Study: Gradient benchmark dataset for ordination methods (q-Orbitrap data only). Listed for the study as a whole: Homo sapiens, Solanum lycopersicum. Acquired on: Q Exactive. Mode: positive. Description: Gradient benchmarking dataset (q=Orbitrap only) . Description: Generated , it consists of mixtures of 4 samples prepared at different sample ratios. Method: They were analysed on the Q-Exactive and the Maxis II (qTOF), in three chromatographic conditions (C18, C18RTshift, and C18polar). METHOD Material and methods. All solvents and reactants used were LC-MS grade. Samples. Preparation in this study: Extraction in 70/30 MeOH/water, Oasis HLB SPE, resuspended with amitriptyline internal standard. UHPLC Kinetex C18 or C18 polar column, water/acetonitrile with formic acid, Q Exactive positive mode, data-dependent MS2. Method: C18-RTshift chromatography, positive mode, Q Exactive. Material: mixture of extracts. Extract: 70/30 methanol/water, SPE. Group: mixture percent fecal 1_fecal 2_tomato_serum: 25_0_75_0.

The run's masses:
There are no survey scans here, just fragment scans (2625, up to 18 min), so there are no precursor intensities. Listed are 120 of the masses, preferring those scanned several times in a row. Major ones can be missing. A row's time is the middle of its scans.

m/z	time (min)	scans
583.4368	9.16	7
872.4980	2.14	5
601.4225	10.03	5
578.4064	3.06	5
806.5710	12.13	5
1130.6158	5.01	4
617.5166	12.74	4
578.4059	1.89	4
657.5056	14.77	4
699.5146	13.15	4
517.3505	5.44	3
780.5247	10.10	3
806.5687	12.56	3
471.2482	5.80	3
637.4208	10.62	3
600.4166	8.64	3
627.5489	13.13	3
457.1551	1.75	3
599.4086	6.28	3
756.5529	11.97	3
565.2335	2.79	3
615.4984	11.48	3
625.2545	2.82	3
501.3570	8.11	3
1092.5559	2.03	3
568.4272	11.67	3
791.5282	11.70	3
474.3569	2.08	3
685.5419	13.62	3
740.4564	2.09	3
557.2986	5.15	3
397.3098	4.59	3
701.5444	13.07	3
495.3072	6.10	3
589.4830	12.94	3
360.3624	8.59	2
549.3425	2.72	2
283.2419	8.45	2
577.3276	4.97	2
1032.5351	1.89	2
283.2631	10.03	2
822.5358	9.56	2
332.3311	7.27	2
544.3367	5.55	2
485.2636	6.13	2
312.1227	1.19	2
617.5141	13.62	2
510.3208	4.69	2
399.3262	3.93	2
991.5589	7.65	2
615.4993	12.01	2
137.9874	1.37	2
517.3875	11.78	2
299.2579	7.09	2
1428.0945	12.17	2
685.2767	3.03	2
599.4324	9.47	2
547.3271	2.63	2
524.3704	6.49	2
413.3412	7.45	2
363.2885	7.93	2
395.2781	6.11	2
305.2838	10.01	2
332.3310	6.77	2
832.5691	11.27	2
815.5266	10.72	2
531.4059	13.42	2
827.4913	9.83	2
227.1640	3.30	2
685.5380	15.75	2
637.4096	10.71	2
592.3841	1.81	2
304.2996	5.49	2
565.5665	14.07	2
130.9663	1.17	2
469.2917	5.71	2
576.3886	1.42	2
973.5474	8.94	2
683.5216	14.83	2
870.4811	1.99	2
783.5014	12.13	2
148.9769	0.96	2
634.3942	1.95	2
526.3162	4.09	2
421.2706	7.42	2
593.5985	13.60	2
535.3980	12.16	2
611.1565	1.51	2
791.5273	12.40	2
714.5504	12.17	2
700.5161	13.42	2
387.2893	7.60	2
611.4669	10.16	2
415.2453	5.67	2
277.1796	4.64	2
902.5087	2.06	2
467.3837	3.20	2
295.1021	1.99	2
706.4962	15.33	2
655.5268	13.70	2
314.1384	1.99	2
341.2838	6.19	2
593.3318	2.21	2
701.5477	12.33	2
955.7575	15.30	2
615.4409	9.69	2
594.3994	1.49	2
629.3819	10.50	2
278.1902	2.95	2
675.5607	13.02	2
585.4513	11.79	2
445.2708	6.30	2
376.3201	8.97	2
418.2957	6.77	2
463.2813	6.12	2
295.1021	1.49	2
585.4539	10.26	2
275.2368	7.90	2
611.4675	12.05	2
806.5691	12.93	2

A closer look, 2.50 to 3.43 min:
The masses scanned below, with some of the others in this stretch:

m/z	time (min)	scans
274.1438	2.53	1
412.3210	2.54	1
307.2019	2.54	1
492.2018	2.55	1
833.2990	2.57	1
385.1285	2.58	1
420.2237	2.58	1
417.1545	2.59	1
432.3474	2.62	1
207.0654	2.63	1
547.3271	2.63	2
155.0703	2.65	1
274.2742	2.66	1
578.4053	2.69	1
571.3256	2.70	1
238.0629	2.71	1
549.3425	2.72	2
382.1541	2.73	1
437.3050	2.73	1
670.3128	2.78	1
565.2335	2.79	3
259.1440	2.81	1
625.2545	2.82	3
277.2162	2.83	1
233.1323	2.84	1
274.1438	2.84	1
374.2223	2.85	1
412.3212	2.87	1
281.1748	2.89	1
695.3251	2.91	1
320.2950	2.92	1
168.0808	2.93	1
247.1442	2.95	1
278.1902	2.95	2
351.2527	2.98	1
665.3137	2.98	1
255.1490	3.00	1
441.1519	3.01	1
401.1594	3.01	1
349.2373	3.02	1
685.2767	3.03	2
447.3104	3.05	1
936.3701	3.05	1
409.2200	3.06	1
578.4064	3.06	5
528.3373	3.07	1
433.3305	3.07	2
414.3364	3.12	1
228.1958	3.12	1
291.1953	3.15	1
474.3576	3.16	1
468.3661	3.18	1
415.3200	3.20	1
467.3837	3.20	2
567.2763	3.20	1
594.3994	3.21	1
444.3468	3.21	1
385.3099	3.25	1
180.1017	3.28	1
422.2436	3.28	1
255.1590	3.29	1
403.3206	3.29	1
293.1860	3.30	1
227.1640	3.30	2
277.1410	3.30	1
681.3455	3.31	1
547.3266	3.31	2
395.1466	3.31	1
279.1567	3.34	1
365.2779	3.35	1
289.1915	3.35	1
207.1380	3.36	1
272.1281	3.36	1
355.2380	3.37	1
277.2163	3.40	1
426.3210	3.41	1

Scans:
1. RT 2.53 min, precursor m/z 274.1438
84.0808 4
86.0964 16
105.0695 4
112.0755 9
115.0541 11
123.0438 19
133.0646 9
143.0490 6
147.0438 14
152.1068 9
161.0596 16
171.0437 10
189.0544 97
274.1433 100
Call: Tentatively O=C(C=CC=Cc1ccc(O)c(O)c1)N1CCCCC1 or a related isomer (C16H19NO3, [M+H]+). (p = 0.51).
Annotated peaks:
- 274.1433 C16H20NO3+ (precursor)
- 189.0544 C11H9O3+ (loss of C5H11N)
- 171.0437 C11H7O2+
- 161.0596 C10H9O2+
- 152.1068 C9H14NO+
- 147.0438 C9H7O2+
- 143.0490 C10H7O+
- 133.0646 C9H9O+
- 123.0438 C7H7O2+
- 115.0541 C9H7+
- 112.0755 C6H10NO+
- 105.0695 C8H9+
- 86.0964 C5H12N+
Possible structures for C16H19NO3 [M+H]+ (probability):
- O=C(C=CC=Cc1ccc(O)c(O)c1)N1CCCCC1, p=38%
- O=C(C=CC=Cc1cccc(O)c1O)N1CCCCC1 (in silico), p=3%
- not listed, p=59%

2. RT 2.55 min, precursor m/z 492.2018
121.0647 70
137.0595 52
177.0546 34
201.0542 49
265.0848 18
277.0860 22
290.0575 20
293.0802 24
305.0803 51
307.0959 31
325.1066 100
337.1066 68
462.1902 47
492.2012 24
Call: Tentatively COc1cc(C2Oc3c(OC)cc(C=CC(=O)NCCc4ccc(O)cc4)cc3C2CO)ccc1O or a related isomer (C28H29NO7, [M+H]+). (p = 0.52).
Annotated peaks:
- 492.2012 C28H30NO7+ (precursor)
- 462.1902 C27H28NO6+ (loss of CH2O)
- 337.1066 C20H17O5+
- 325.1066 C19H17O5+
- 307.0959 C19H15O4+
- 305.0803 C19H13O4+
- 293.0802 C18H13O4+
- 290.0575 C18H10O4+•
- 277.0860 C18H13O3+
- 265.0848 C17H13O3+
- 201.0542 C12H9O3+
- 177.0546 C10H9O3+
- 137.0595 C8H9O2+
- 121.0647 C8H9O+
Possible structures for C28H29NO7 [M+H]+ (probability):
- COc1cc(C2Oc3c(OC)cc(C=CC(=O)NCCc4ccc(O)cc4)cc3C2CO)ccc1O, p=33%
- not listed, p=67%

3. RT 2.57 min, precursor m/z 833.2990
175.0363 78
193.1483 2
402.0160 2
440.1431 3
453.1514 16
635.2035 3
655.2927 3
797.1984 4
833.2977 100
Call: Likely formula C42H50O16 ([M+Na]+, ion C42H50NaO16+). (p = 0.83).
Annotated peaks:
- 833.2977 C42H50NaO16+ (precursor)
- 453.1514 C23H26NaO8+
- 175.0363 C8H8NaO3+
Possible structures for C42H50O16 [M+Na]+ (probability):
- COc1cc(C(O)C(CO)Oc2c(OC)cc(C3OCC4C(c5cc(OC)c(OC(CO)C(O)c6ccc(O)c(OC)c6)c(OC)c5)OCC34)cc2OC)ccc1O, p=22%
- COc1cc(C(O)C(CO)Oc2ccc(C(O)C(CO)Oc3c(OC)cc(C4OCC5C(c6cc(OC)c(O)c(OC)c6)OCC45)cc3OC)cc2OC)ccc1O, p=6%
- COc1cc(C(O)C(CO)Oc2c(OC)cc(C(O)C(CO)Oc3c(OC)cc(C4Oc5c(OC)cc(C=CCO)cc5C4CO)cc3OC)cc2OC)ccc1O, p=5%
- COc1cc(C(O)C(CO)Oc2c(OC)cc(C3OCC4C(c5cc(OC)c(OC(CO)C(O)c6cccc(O)c6OC)c(OC)c5)OCC34)cc2OC)ccc1O, p=4%
- not listed, p=63%

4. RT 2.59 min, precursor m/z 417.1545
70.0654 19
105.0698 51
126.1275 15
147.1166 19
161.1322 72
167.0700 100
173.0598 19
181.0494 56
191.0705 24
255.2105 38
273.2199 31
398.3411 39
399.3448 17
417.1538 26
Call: By mass alone: 161.1322 C12H17+, 126.1275 C8H16N+, 105.0698 C8H9+, 70.0654 C4H8N+. Commonly read as 70.0654 (proline immonium), though other structures fit. No formula scored well. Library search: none.

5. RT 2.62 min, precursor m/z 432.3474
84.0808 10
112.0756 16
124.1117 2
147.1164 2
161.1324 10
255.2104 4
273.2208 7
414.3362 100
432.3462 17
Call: Tentatively CC1CNC2C(C)C3C(CC4C5CCC6CC(O)CCC6(C)C5CCC43C)OC2(O)C1 or a related isomer (C27H45NO3, [M+H]+). (p = 0.51).
Annotated peaks:
- 432.3462 C27H46NO3+ (precursor)
- 414.3362 C27H44NO2+ (loss of H2O)
- 273.2208 C19H29O+
- 255.2104 C19H27+
- 161.1324 C12H17+
- 112.0756 C6H10NO+
- 84.0808 C5H10N+
Possible structures for C27H45NO3 [M+H]+ (probability):
- CC1CNC2C(C)C3C(CC4C5CCC6CC(O)CCC6(C)C5CCC43C)OC2(O)C1, p=18%
- CC1CNC2(CC1O)OC1CC3C4CCC5CC(O)CCC5(C)C4CCC3(C)C1C2C, p=6%
- Peimine, CC1CCC2N(C1)CC1C3CC4C(CC(O)C5CC(O)CCC54C)C3CCC1C2(C)O, p=3%
- not listed, p=73%

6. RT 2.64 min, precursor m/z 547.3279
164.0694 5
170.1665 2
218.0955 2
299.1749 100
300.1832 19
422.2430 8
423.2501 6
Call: Likely formula C32H42N4O4 ([M+H]+, ion C32H43N4O4+). (p = 0.79).
Annotated peaks:
- 422.2430 C25H32N3O3+
- 300.1832 C18H24N2O2+•
- 299.1749 C18H23N2O2+

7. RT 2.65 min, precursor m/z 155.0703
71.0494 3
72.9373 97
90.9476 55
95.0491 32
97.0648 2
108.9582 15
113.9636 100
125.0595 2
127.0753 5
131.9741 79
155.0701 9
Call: Ion formula C8H11O3+; adduct and structure open. Much of the strong signal is not assigned to this ion.

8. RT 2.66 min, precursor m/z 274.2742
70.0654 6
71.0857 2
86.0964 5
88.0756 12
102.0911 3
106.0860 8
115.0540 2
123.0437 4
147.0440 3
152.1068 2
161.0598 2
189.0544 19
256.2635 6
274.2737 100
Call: Ion formula C16H36NO2+; adduct and structure open. (p = 0.99).
Annotated peaks:
- 274.2737 C16H36NO2+ (precursor)
- 256.2635 C16H34NO+ (loss of H2O)
- 106.0860 C4H12NO2+
- 102.0911 C5H12NO+
- 88.0756 C4H10NO+
- 86.0964 C5H12N+
- 71.0857 C5H11+
- 70.0654 C4H8N+

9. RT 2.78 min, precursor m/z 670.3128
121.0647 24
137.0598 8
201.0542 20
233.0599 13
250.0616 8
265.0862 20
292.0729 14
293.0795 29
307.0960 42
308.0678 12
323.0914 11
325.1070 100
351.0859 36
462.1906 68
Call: By mass alone: 137.0598 C8H9O2+, 121.0647 C8H9O+. No formula scored well. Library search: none.

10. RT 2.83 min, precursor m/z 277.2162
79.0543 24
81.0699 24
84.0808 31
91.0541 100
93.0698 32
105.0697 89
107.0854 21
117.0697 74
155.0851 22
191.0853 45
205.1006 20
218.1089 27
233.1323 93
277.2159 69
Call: By mass alone: 117.0697 C9H9+, 107.0854 C8H11+, 105.0697 C8H9+, 93.0698 C7H9+, 91.0541 C7H7+, 84.0808 C5H10N+, 81.0699 C6H9+, 79.0543 C6H7+. Commonly read as 91.0541 (benzyl or tropylium), 84.0808 (lysine or pipecolate immonium), though other structures fit. No formula scored well. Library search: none.

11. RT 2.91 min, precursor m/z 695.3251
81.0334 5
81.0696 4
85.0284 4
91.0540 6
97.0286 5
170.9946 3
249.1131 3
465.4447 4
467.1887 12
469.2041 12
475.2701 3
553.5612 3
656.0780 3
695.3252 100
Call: By mass alone: 97.0286 C5H5O2+, 91.0540 C7H7+, 85.0284 C4H5O2+, 81.0696 C6H9+, 81.0334 C5H5O+. Commonly read as 91.0540 (benzyl or tropylium), though other structures fit. No formula scored well. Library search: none.

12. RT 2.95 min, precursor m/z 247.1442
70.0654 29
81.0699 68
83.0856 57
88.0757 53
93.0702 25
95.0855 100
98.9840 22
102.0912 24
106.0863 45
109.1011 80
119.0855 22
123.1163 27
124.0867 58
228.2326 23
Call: Best ion formula, uncertain: C14H19N2O2+. (p = 0.55).
Annotated peaks:
- 119.0855 C9H11+
- 109.1011 C8H13+
- 106.0863 C4H12NO2+
- 102.0912 C5H12NO+
- 95.0855 C7H11+
- 93.0702 C7H9+
- 88.0757 C4H10NO+
- 83.0856 C6H11+
- 81.0699 C6H9+
- 70.0654 C4H8N+

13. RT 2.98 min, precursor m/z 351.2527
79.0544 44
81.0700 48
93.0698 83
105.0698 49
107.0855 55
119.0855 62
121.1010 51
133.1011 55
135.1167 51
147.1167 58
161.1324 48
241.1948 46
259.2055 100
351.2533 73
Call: Likely formula C21H34O4 ([M+H]+, ion C21H35O4+). (p = 0.93).
Annotated peaks:
- 351.2533 C21H35O4+ (precursor)
- 259.2055 C18H27O+ (loss of C3H8O3)
- 241.1948 C18H25+
- 161.1324 C12H17+
- 119.0855 C9H11+
- 107.0855 C8H11+
- 105.0698 C8H9+
- 93.0698 C7H9+
- 81.0700 C6H9+
- 79.0544 C6H7+

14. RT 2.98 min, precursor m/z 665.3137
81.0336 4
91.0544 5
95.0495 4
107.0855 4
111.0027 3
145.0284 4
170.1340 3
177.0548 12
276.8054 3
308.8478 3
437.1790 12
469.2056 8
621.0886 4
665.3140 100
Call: Best ion formula, uncertain: C32H50NaO13+. (p = 0.75).
Annotated peaks:
- 665.3140 C32H50NaO13+ (precursor)
- 177.0548 C10H9O3+
- 145.0284 C9H5O2+
- 107.0855 C8H11+
- 95.0495 C6H7O+
- 91.0544 C7H7+
- 81.0336 C5H5O+

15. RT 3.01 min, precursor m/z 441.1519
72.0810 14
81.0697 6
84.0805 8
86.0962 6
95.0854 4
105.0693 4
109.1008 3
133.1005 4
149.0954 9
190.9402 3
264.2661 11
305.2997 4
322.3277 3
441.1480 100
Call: By mass alone: 109.1008 C8H13+, 105.0693 C8H9+, 95.0854 C7H11+, 86.0962 C5H12N+, 84.0805 C5H10N+, 81.0697 C6H9+, 72.0810 C4H10N+. Commonly read as 86.0962 (leucine or isoleucine immonium), 84.0805 (lysine or pipecolate immonium), though other structures fit. No formula scored well. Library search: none.

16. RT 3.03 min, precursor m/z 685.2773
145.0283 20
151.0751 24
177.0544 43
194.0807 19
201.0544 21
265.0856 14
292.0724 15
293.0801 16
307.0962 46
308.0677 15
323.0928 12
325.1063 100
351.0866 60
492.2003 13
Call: No formula scored well. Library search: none.

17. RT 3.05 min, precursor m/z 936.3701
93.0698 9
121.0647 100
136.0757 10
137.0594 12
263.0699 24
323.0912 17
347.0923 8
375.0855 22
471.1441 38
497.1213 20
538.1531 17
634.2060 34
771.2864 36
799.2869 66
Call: Tentatively COc1cc(C=C(Oc2cc3c(cc2OC)C=C(C(=O)NCCc2ccc(O)cc2)C(C(=O)NCCc2ccc(O)cc2)C3c2ccc(O)c(OC)c2)C(=O)NCCc2ccc(O)cc2)ccc1O or a related isomer (C54H53N3O12, [M+H]+). (p = 0.50).
Annotated peaks:
- 771.2864 C52H39N2O5+
- 634.2060 C37H32NO9+
- 538.1531 C37H20N3O2+
- 471.1441 C28H23O7+
- 375.0855 C22H15O6+
- 347.0923 C9H19N2O12+
- 323.0912 C19H15O5+
- 263.0699 C17H11O3+
- 137.0594 C8H9O2+
- 136.0757 C8H10NO+
- 121.0647 C8H9O+
- 93.0698 C7H9+
Possible structures for C54H53N3O12 [M+H]+ (probability):
- COc1cc(C=C(Oc2cc3c(cc2OC)C=C(C(=O)NCCc2ccc(O)cc2)C(C(=O)NCCc2ccc(O)cc2)C3c2ccc(O)c(OC)c2)C(=O)NCCc2ccc(O)cc2)ccc1O, p=25%
- not listed, p=75%

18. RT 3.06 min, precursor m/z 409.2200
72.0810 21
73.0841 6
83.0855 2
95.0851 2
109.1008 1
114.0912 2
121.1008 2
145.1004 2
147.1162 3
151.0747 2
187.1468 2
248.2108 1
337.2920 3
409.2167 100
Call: By mass alone: 114.0912 C6H12NO+, 109.1008 C8H13+, 95.0851 C7H11+, 83.0855 C6H11+, 72.0810 C4H10N+. No formula scored well. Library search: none.

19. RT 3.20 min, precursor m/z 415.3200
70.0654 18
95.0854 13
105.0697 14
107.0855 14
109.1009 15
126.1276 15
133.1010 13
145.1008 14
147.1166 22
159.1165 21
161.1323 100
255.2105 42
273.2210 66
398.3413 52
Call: By mass alone: 161.1323 C12H17+, 159.1165 C12H15+, 145.1008 C11H13+, 126.1276 C8H16N+, 109.1009 C8H13+, 107.0855 C8H11+, 105.0697 C8H9+, 95.0854 C7H11+, 70.0654 C4H8N+. Commonly read as 70.0654 (proline immonium), though other structures fit. No formula scored well. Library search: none.

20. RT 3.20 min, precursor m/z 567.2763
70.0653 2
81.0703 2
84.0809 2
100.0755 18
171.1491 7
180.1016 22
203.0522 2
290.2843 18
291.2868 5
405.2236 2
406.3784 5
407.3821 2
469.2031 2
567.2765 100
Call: By mass alone: 171.1491 C9H19N2O+, 100.0755 C5H10NO+, 84.0809 C5H10N+, 81.0703 C6H9+, 70.0653 C4H8N+. No formula scored well. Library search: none.

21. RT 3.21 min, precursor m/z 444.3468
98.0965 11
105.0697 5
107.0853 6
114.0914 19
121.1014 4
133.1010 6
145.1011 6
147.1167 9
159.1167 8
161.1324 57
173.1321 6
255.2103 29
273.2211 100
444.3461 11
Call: Tentatively CC1CCC2(OC3CC4C5CCC6CC(O)CCC6(C)C5CCC4(C)C3C2C)N(C=O)C1 or a related isomer (C28H45NO3, [M+H]+). (p = 0.51). Class: Steroids and steroid derivatives.
Annotated peaks:
- 444.3461 C28H46NO3+ (precursor)
- 273.2211 C19H29O+
- 255.2103 C19H27+
- 173.1321 C13H17+
- 161.1324 C12H17+
- 159.1167 C12H15+
- 145.1011 C11H13+
- 114.0914 C6H12NO+
- 107.0853 C8H11+
- 105.0697 C8H9+
- 98.0965 C6H12N+
Possible structures for C28H45NO3 [M+H]+ (probability):
- CC1CCC2(OC3CC4C5CCC6CC(O)CCC6(C)C5CCC4(C)C3C2C)N(C=O)C1, p=33%
- CC1CCC2(NC1)OC1CC3C4CCC5CC(OC=O)CCC5(C)C4CCC3(C)C1C2C (in silico), p=5%
- not listed, p=62%

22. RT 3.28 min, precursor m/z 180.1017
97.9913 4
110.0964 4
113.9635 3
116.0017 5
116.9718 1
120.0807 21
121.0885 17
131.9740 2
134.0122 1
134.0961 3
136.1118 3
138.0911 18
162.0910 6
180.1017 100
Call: Ion formula C10H14NO2+; adduct and structure open. (p = 0.99).
Annotated peaks:
- 180.1017 C10H14NO2+ (precursor)
- 162.0910 C10H12NO+ (loss of H2O)
- 138.0911 C8H12NO+ (loss of C2H2O)
- 136.1118 C9H14N+ (loss of CO2)
- 134.0961 C9H12N+ (loss of CH2O2)
- 120.0807 C8H10N+ (loss of C2H4O2)
- 110.0964 C7H12N+ (loss of C3H2O2)

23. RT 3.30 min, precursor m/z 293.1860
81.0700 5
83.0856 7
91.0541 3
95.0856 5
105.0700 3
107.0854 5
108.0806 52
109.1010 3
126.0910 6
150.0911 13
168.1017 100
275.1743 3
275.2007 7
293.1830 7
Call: Ion formula C16H25N2O3+; adduct and structure open. This scan alone may not settle the call. (p = 0.91).
Annotated peaks:
- 293.1830 C16H25N2O3+ (precursor)
- 168.1017 C9H14NO2+
- 150.0911 C9H12NO+
- 126.0910 C7H12NO+
- 108.0806 C7H10N+
- 107.0854 C8H11+
- 95.0856 C7H11+
- 83.0856 C6H11+
- 81.0700 C6H9+

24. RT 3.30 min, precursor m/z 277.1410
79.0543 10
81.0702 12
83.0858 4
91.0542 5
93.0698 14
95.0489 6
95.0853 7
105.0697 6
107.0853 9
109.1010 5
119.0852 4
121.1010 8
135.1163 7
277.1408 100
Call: Likely formula C14H22O4 ([M+Na]+, ion C14H22NaO4+). (p = 0.86).
Annotated peaks:
- 277.1408 C14H22NaO4+ (precursor)
- 119.0852 C9H11+
- 109.1010 C8H13+
- 107.0853 C8H11+
- 105.0697 C8H9+
- 95.0853 C7H11+
- 95.0489 C6H7O+
- 93.0698 C7H9+
- 91.0542 C7H7+
- 83.0858 C6H11+
- 81.0702 C6H9+
- 79.0543 C6H7+

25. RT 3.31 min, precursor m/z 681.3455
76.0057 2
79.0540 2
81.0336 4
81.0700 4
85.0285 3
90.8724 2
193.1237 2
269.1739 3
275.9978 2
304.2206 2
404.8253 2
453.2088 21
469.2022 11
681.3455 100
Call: Best ion formula, uncertain: C33H54NaO13+. (p = 0.65).
Annotated peaks:
- 681.3455 C33H54NaO13+ (precursor)
- 453.2088 C21H34NaO9+
- 269.1739 C15H25O4+
- 85.0285 C4H5O2+
- 81.0700 C6H9+
- 81.0336 C5H5O+
- 79.0540 C6H7+

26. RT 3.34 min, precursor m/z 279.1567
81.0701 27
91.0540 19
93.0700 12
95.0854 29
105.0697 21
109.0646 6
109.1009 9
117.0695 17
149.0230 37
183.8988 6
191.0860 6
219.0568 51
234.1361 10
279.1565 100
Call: Ion formula C14H24NaO4+; adduct and structure open. Another ion of the same compound would help confirm this. (p = 0.94).
Annotated peaks:
- 279.1565 C14H24NaO4+ (precursor)
- 117.0695 C9H9+
- 109.1009 C8H13+
- 109.0646 C7H9O+
- 105.0697 C8H9+
- 95.0854 C7H11+
- 93.0700 C7H9+
- 91.0540 C7H7+
- 81.0701 C6H9+

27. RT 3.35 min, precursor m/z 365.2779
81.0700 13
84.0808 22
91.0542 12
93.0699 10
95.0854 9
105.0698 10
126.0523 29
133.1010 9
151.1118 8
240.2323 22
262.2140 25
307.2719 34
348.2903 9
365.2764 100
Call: [M+Na]+ of C19H38N2O3; probably Lauramidopropyl betaine, CCCCCCCCCCCC(=O)NCCC[N+](C)(C)CC(=O)[O-] or a near isomer. (p = 0.86).
Annotated peaks:
- 365.2764 C19H38N2NaO3+ (precursor)
- 307.2719 C17H36N2NaO+ (loss of C2H2O2)
- 262.2140 C15H29NNaO+
- 240.2323 C15H30NO+
- 151.1118 C10H15O+
- 126.0523 C4H9NNaO2+
- 105.0698 C8H9+
- 95.0854 C7H11+
- 93.0699 C7H9+
- 91.0542 C7H7+
- 84.0808 C5H10N+
- 81.0700 C6H9+

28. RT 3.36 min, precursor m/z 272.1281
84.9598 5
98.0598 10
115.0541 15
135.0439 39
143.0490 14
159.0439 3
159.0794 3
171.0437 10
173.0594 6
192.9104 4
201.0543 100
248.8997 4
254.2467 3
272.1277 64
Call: Likely formula C16H17NO3 ([M+H]+, ion C16H18NO3+). (p = 0.97).
Annotated peaks:
- 272.1277 C16H18NO3+ (precursor)
- 201.0543 C12H9O3+ (loss of C4H9N)
- 173.0594 C11H9O2+ (loss of C5H9NO)
- 171.0437 C11H7O2+
- 143.0490 C10H7O+
- 135.0439 C8H7O2+
- 115.0541 C9H7+
- 98.0598 C5H8NO+

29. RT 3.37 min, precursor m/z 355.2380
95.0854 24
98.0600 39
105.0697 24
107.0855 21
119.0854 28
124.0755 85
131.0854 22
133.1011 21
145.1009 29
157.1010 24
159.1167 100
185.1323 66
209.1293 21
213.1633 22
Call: Candidate ion formulas, none certain: C22H31N2O2+, score 0.76. Top candidate: [M+H]+ of C22H30N2O2. If C22H31N2O2+: assigned product ions: 213.1633 C16H21+, 185.1323 C14H17+, 159.1167 C12H15+, 157.1010 C12H13+, 145.1009 C11H13+, 131.0854 C10H11+, 124.0755 C7H10NO+, 119.0854 C9H11+, 107.0855 C8H11+, 105.0697 C8H9+, 98.0600 C5H8NO+, 95.0854 C7H11+. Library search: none.

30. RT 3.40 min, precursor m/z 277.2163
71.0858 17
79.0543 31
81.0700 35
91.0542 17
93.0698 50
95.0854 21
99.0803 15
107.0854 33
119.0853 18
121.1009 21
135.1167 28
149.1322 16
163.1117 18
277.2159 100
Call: Ion formula C18H29O2+; adduct and structure open. (p = 1.00).
Annotated peaks:
- 277.2159 C18H29O2+ (precursor)
- 163.1117 C11H15O+
- 149.1322 C11H17+
- 119.0853 C9H11+
- 107.0854 C8H11+
- 99.0803 C6H11O+
- 95.0854 C7H11+
- 93.0698 C7H9+
- 91.0542 C7H7+
- 81.0700 C6H9+
- 79.0543 C6H7+
- 71.0858 C5H11+

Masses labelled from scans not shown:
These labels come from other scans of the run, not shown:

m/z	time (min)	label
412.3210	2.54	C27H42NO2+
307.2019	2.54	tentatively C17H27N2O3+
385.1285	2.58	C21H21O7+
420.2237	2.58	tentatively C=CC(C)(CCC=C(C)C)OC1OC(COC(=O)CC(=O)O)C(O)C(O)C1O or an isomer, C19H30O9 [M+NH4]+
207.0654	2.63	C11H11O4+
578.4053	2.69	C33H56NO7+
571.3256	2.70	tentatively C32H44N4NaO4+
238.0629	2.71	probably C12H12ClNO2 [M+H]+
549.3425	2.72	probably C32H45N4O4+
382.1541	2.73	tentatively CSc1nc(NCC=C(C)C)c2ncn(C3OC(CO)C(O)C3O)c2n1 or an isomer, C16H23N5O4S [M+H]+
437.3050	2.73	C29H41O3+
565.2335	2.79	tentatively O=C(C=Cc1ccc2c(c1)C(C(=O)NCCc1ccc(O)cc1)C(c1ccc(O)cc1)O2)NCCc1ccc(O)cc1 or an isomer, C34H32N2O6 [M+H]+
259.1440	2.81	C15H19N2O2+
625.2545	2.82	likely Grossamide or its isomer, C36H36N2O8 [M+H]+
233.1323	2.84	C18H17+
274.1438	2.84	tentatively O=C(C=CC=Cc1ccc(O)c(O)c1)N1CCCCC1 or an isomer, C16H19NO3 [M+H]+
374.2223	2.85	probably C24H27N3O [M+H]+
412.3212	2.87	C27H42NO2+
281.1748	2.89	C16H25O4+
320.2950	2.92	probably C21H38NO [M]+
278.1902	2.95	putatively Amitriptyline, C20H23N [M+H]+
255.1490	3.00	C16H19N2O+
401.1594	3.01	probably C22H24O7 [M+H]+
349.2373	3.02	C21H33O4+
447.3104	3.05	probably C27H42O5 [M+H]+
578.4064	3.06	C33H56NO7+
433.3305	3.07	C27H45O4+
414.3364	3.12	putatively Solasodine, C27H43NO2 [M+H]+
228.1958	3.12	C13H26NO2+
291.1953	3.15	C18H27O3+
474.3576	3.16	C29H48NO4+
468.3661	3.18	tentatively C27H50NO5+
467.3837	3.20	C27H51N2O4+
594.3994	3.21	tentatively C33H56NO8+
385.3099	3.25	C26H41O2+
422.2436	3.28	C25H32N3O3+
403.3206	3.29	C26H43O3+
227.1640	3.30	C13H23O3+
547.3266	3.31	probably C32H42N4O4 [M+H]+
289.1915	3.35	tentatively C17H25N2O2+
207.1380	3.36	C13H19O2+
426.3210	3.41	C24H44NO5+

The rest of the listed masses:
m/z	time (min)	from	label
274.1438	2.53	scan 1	tentatively O=C(C=CC=Cc1ccc(O)c(O)c1)N1CCCCC1 or an isomer, C16H19NO3 [M+H]+
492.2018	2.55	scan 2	tentatively COc1cc(C2Oc3c(OC)cc(C=CC(=O)NCCc4ccc(O)cc4)cc3C2CO)ccc1O or an isomer, C28H29NO7 [M+H]+
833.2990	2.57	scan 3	probably C42H50O16 [M+Na]+
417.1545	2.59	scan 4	not assigned
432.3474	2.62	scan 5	tentatively CC1CNC2C(C)C3C(CC4C5CCC6CC(O)CCC6(C)C5CCC43C)OC2(O)C1 or an isomer, C27H45NO3 [M+H]+
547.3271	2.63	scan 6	probably C32H42N4O4 [M+H]+
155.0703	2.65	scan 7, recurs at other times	probably C8H11O3+ (the spectrum may be mixed) (perhaps background, or a peak's tail)
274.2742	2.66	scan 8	C16H36NO2+
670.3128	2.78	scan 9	not assigned
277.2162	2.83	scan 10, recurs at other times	not assigned (perhaps background, or a peak's tail)
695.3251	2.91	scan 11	not assigned
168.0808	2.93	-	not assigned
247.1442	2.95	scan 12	tentatively C14H19N2O2+
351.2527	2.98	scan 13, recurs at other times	probably C21H34O4 [M+H]+ (perhaps background, or a peak's tail)
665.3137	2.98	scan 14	tentatively C32H50NaO13+
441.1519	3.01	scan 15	not assigned
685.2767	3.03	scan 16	not assigned
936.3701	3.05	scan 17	tentatively COc1cc(C=C(Oc2cc3c(cc2OC)C=C(C(=O)NCCc2ccc(O)cc2)C(C(=O)NCCc2ccc(O)cc2)C3c2ccc(O)c(OC)c2)C(=O)NCCc2ccc(O)cc2)ccc1O or an isomer, C54H53N3O12 [M+H]+
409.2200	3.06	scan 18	not assigned
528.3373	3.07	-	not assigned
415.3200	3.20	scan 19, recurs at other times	not assigned (perhaps background, or a peak's tail)
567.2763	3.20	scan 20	not assigned
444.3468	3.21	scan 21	tentatively CC1CCC2(OC3CC4C5CCC6CC(O)CCC6(C)C5CCC4(C)C3C2C)N(C=O)C1 or an isomer, C28H45NO3 [M+H]+
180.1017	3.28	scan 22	C10H14NO2+
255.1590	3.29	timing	probably [M+H]+ of the molecule that gives 277.1410 (C14H22O4)
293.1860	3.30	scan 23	probably C16H25N2O3+
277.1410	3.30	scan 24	probably C14H22O4 [M+Na]+
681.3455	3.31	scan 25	tentatively C33H54NaO13+
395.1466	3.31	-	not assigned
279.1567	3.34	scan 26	probably C14H24NaO4+
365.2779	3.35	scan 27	likely Lauramidopropyl betaine or an isomer, C19H38N2O3 [M+Na]+, usually a lab contaminant
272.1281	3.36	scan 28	probably C16H17NO3 [M+H]+
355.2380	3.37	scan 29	not assigned
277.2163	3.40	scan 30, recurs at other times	C18H29O2+ (perhaps background, or a peak's tail)

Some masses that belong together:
- At 3.30 min, 2 masses probably come from one molecule, C14H22O4: 277.1410 [M+Na]+ and 255.1590 [M+H]+.